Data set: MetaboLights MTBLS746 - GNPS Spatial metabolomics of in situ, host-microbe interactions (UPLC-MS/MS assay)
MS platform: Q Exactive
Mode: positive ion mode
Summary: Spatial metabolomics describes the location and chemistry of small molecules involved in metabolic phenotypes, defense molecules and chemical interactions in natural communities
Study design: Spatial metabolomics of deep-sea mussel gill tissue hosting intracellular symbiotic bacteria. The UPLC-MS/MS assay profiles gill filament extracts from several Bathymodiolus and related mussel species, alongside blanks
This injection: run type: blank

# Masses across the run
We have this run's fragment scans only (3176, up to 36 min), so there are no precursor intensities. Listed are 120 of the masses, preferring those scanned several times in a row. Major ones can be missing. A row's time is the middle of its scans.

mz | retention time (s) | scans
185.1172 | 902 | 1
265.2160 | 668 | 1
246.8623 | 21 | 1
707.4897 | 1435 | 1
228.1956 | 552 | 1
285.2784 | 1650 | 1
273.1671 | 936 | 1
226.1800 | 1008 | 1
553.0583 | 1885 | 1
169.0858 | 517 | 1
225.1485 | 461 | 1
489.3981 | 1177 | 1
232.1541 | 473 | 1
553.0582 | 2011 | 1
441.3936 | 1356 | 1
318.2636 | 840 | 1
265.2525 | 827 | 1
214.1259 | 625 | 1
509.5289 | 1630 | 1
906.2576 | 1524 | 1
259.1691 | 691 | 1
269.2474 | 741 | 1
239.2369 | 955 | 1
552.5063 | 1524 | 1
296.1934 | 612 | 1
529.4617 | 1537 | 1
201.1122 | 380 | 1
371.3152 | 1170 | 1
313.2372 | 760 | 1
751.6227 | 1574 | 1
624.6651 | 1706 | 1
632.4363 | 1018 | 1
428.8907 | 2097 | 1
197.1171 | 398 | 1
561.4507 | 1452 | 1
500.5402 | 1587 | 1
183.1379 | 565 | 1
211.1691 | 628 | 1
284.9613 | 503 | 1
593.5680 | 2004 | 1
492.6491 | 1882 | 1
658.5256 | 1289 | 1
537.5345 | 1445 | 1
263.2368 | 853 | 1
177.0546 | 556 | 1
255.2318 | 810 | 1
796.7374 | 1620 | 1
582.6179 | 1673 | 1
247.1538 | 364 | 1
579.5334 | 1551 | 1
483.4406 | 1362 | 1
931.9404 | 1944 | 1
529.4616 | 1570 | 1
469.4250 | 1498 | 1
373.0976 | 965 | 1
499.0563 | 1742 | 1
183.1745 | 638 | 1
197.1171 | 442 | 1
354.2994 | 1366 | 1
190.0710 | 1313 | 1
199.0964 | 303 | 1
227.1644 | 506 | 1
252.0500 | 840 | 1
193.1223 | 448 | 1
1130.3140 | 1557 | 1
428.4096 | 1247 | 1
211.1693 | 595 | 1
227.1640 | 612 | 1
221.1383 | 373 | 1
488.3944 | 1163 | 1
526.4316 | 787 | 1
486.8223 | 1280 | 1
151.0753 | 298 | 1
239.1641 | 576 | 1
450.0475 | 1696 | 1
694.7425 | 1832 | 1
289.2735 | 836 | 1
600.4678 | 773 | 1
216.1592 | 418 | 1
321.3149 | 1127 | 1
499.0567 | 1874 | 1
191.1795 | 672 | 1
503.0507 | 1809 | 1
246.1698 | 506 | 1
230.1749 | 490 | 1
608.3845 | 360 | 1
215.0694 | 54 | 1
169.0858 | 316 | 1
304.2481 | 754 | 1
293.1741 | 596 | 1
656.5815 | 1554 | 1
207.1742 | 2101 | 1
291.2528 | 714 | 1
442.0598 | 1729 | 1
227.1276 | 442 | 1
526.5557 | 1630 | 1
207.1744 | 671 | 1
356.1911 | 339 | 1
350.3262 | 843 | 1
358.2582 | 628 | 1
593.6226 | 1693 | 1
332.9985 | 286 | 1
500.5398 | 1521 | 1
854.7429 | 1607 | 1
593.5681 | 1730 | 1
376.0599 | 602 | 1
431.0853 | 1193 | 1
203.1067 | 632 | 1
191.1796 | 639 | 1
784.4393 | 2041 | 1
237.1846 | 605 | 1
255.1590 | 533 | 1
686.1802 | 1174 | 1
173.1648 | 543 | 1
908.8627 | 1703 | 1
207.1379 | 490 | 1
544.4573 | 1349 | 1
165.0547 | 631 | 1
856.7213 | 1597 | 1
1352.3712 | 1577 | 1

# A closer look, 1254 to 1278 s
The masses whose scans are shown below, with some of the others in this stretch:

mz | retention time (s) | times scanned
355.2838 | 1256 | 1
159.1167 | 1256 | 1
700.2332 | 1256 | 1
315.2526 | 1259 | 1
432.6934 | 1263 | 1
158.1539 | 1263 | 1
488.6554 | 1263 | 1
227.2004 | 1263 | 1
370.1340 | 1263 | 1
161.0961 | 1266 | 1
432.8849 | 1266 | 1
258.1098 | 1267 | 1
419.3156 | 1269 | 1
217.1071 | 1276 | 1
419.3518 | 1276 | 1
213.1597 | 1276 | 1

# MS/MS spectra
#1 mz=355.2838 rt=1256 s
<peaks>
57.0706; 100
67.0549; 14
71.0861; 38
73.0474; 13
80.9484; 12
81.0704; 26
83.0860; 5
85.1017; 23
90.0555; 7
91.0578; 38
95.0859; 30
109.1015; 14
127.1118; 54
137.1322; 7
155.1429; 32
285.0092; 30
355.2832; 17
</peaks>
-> Ion formula C21H39O4+; adduct and structure open. May be an in-source fragment.
Peak assignments: m/z 57.0706 C4H9+; m/z 67.0549 C5H7+; m/z 71.0861 C5H11+; m/z 81.0704 C6H9+; m/z 83.0860 C6H11+; m/z 85.1017 C6H13+; m/z 95.0859 C7H11+; m/z 109.1015 C8H13+; m/z 127.1118 C8H15O+; m/z 137.1322 C10H17+; m/z 155.1429 C10H19O+; m/z 355.2832 precursor

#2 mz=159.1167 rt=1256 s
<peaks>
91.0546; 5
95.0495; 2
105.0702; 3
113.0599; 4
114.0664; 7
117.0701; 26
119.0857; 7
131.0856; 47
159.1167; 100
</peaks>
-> Ion formula C12H15+; adduct and structure open.
Peak assignments: m/z 91.0546 C7H7+ loss of C5H8; m/z 105.0702 C8H9+ loss of C4H6; m/z 117.0701 C9H9+ loss of C3H6; m/z 119.0857 C9H11+ loss of C3H4; m/z 131.0856 C10H11+ loss of C2H4; m/z 159.1167 precursor

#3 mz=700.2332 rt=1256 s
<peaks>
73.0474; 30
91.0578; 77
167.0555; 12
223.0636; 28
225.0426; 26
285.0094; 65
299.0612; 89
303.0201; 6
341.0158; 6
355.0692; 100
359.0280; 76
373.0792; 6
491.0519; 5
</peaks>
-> Reads as siloxane background ion.

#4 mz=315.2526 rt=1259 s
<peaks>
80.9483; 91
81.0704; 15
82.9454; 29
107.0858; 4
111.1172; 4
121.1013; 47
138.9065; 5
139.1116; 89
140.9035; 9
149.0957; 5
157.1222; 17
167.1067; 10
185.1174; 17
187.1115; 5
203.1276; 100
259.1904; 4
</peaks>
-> Ion C18H35O4+, likely [M+H]+ of C18H34O4; structure open. Class: Fatty Acyls.
Candidates for C18H34O4 [M+H]+, with the chance of each: Dibutyl sebacate, CCCCOC(=O)CCCCCCCCC(=O)OCCCC (0.28); bis(2-methylpropyl) decanedioate, CC(C)COC(=O)CCCCCCCCC(=O)OCC(C)C (0.06); 1-O-butyl 10-O-(2-methylpropyl) decanedioate, CCCCOC(=O)CCCCCCCCC(=O)OCC(C)C (0.03); none of these (0.63)
Peak assignments: m/z 81.0704 C6H9+; m/z 107.0858 C8H11+; m/z 111.1172 C8H15+; m/z 121.1013 C9H13+; m/z 139.1116 C9H15O+; m/z 149.0957 C10H13O+; m/z 157.1222 C9H17O2+; m/z 167.1067 C10H15O2+; m/z 185.1174 C10H17O3+; m/z 203.1276 C10H19O4+; m/z 259.1904 C14H27O4+ loss of C4H8

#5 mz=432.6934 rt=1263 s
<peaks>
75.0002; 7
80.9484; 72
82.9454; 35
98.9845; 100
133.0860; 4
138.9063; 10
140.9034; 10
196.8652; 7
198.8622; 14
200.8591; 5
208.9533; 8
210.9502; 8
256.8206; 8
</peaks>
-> Reads as inorganic or metal-containing ion.

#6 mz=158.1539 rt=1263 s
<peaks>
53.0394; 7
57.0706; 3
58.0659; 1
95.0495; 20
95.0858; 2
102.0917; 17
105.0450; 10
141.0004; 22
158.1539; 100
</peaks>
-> Ion C9H20NO+, likely [M+H]+ of C9H19NO; structure open.

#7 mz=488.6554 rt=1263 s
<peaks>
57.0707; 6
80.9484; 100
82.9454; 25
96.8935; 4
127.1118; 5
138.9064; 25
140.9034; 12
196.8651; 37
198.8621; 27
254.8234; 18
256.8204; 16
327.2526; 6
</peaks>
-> Reads as inorganic or metal-containing ion.

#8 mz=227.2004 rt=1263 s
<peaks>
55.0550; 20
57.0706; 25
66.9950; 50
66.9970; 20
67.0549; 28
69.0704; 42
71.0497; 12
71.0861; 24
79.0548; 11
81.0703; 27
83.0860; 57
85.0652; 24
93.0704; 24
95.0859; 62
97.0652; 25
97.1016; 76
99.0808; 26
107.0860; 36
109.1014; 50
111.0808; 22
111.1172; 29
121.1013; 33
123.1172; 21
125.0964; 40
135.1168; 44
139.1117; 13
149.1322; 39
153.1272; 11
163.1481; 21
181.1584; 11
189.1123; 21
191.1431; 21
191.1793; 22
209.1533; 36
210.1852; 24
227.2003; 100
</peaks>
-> Ion formula C14H27O2+; adduct and structure open.
Peak assignments: m/z 55.0550 C4H7+; m/z 57.0706 C4H9+; m/z 67.0549 C5H7+; m/z 69.0704 C5H9+; m/z 71.0497 C4H7O+; m/z 71.0861 C5H11+; m/z 79.0548 C6H7+; m/z 81.0703 C6H9+; m/z 83.0860 C6H11+; m/z 85.0652 C5H9O+; m/z 93.0704 C7H9+; m/z 95.0859 C7H11+; m/z 97.0652 C6H9O+; m/z 97.1016 C7H13+; m/z 99.0808 C6H11O+; m/z 107.0860 C8H11+; m/z 109.1014 C8H13+; m/z 111.0808 C7H11O+; m/z 111.1172 C8H15+; m/z 121.1013 C9H13+; m/z 123.1172 C9H15+; m/z 125.0964 C8H13O+; m/z 139.1117 C9H15O+ loss of C5H12O; m/z 149.1322 C11H17+; m/z 153.1272 C10H17O+ loss of C4H10O; m/z 163.1481 C12H19+; m/z 181.1584 C12H21O+ loss of C2H6O; m/z 191.1793 C14H23+ loss of 2 H2O; m/z 227.2003 precursor

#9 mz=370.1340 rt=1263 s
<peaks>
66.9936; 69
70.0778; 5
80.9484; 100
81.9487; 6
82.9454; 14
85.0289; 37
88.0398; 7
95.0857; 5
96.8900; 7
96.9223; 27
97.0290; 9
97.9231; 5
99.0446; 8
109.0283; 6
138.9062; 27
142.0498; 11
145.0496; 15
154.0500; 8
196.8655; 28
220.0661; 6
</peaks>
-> Low-mass fragments fit 142.0498 C6H8NO3+, 99.0446 C5H7O2+, 97.0290 C5H5O2+, 95.0857 C7H11+, 88.0398 C3H6NO2+, 85.0289 C4H5O2+. No formula scored well. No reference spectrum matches.

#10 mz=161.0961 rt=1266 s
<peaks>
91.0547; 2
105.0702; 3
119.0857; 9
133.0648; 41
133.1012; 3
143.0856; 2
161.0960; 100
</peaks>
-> Ion formula C11H13O+; adduct and structure open.
Peak assignments: m/z 91.0547 C7H7+ loss of C4H6O; m/z 105.0702 C8H9+ loss of C3H4O; m/z 119.0857 C9H11+ loss of C2H2O; m/z 133.0648 C9H9O+ loss of C2H4; m/z 133.1012 C10H13+ loss of CO; m/z 143.0856 C11H11+ loss of H2O; m/z 161.0960 precursor

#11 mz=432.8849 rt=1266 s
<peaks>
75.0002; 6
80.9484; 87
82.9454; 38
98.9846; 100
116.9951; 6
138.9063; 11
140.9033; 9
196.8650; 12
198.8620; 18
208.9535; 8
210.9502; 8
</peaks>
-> Reads as inorganic or metal-containing ion.

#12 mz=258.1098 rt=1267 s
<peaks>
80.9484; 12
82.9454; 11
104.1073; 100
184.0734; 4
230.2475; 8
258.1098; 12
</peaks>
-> Ion formula C8H21NO6P+; adduct and structure open. Class: Glycerophospholipids.
Peak assignments: m/z 104.1073 C5H14NO+; m/z 184.0734 C5H15NO4P+ loss of C3H6O2; m/z 258.1098 precursor

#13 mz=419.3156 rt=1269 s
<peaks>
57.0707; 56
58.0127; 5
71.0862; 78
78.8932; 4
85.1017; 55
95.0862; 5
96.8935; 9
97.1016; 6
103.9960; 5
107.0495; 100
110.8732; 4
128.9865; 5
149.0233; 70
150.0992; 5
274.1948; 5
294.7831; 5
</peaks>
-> Ion C26H43O4+, likely [M+H]+ of C26H42O4; structure open.
Peak assignments: m/z 57.0707 C4H9+; m/z 71.0862 C5H11+; m/z 85.1017 C6H13+; m/z 95.0862 C7H11+; m/z 97.1016 C7H13+; m/z 107.0495 C7H7O+; m/z 149.0233 C8H5O3+

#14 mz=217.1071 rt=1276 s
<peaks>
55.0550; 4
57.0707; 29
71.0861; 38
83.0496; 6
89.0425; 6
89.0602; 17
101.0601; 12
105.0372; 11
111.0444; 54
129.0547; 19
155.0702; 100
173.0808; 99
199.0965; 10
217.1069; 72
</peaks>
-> Ion formula C10H17O5+; adduct and structure open.
Peak assignments: m/z 55.0550 C4H7+; m/z 57.0707 C4H9+; m/z 71.0861 C5H11+; m/z 83.0496 C5H7O+; m/z 89.0602 C4H9O2+; m/z 101.0601 C5H9O2+; m/z 111.0444 C6H7O2+; m/z 129.0547 C6H9O3+ loss of C4H8O2; m/z 155.0702 C8H11O3+ loss of C2H6O2; m/z 173.0808 C8H13O4+ loss of C2H4O; m/z 199.0965 C10H15O4+ loss of H2O; m/z 217.1069 precursor

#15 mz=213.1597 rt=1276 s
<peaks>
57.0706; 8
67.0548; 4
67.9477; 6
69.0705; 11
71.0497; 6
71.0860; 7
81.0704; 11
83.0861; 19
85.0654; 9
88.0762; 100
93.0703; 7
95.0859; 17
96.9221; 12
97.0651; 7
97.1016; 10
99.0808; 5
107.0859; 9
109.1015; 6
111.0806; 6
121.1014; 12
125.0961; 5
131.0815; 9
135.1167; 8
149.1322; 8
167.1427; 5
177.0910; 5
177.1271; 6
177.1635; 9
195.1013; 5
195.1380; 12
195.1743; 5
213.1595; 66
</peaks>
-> Ion C11H21N2O2+, likely [M+H]+ of C11H20N2O2; structure open.
Candidates for C11H20N2O2 [M+H]+, with the chance of each: N-cyclohexylmorpholine-4-carboxamide, O=C(NC1CCCCC1)N1CCOCC1 (0.36); none of these (0.64)
Peak assignments: m/z 57.0706 C4H9+; m/z 67.0548 C5H7+; m/z 69.0705 C5H9+; m/z 71.0497 C4H7O+; m/z 71.0860 C5H11+; m/z 81.0704 C6H9+; m/z 83.0861 C6H11+; m/z 85.0654 C5H9O+; m/z 88.0762 C4H10NO+; m/z 93.0703 C7H9+; m/z 95.0859 C7H11+; m/z 97.0651 C6H9O+; m/z 97.1016 C7H13+; m/z 99.0808 C6H11O+; m/z 107.0859 C8H11+; m/z 109.1015 C8H13+; m/z 111.0806 C7H11O+; m/z 121.1014 C9H13+ loss of C2H8N2O2; m/z 125.0961 C8H13O+ loss of C3H8N2O; m/z 131.0815 C5H11N2O2+ loss of C6H10; m/z 135.1167 C10H15+ loss of CH6N2O2; m/z 213.1595 precursor

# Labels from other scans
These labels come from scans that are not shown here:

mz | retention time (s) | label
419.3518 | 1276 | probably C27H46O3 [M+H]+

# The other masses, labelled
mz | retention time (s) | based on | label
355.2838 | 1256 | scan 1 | C21H39O4+
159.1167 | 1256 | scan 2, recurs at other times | C12H15+ (perhaps background, or a peak's tail)
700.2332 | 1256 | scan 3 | probably a siloxane background ion
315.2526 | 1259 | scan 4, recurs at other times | probably C18H34O4 [M+H]+ (perhaps background, or a peak's tail)
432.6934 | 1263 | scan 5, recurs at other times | probably an inorganic or metal-containing ion (perhaps background, or a peak's tail)
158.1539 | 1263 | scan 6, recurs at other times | probably C9H19NO [M+H]+ (perhaps background, or a peak's tail)
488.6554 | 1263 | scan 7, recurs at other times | probably an inorganic or metal-containing ion (perhaps background, or a peak's tail)
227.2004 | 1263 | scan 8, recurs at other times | C14H27O2+ (perhaps background, or a peak's tail)
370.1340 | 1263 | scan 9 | unassigned
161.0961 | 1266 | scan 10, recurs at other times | C11H13O+ (perhaps background, or a peak's tail)
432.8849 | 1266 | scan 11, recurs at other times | probably an inorganic or metal-containing ion (perhaps background, or a peak's tail)
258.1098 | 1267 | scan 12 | C8H21NO6P+
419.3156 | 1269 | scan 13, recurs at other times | probably C26H42O4 [M+H]+ (perhaps background, or a peak's tail)
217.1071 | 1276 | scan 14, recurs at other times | C10H17O5+ (perhaps background, or a peak's tail)
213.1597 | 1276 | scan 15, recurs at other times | probably C11H20N2O2 [M+H]+ (perhaps background, or a peak's tail)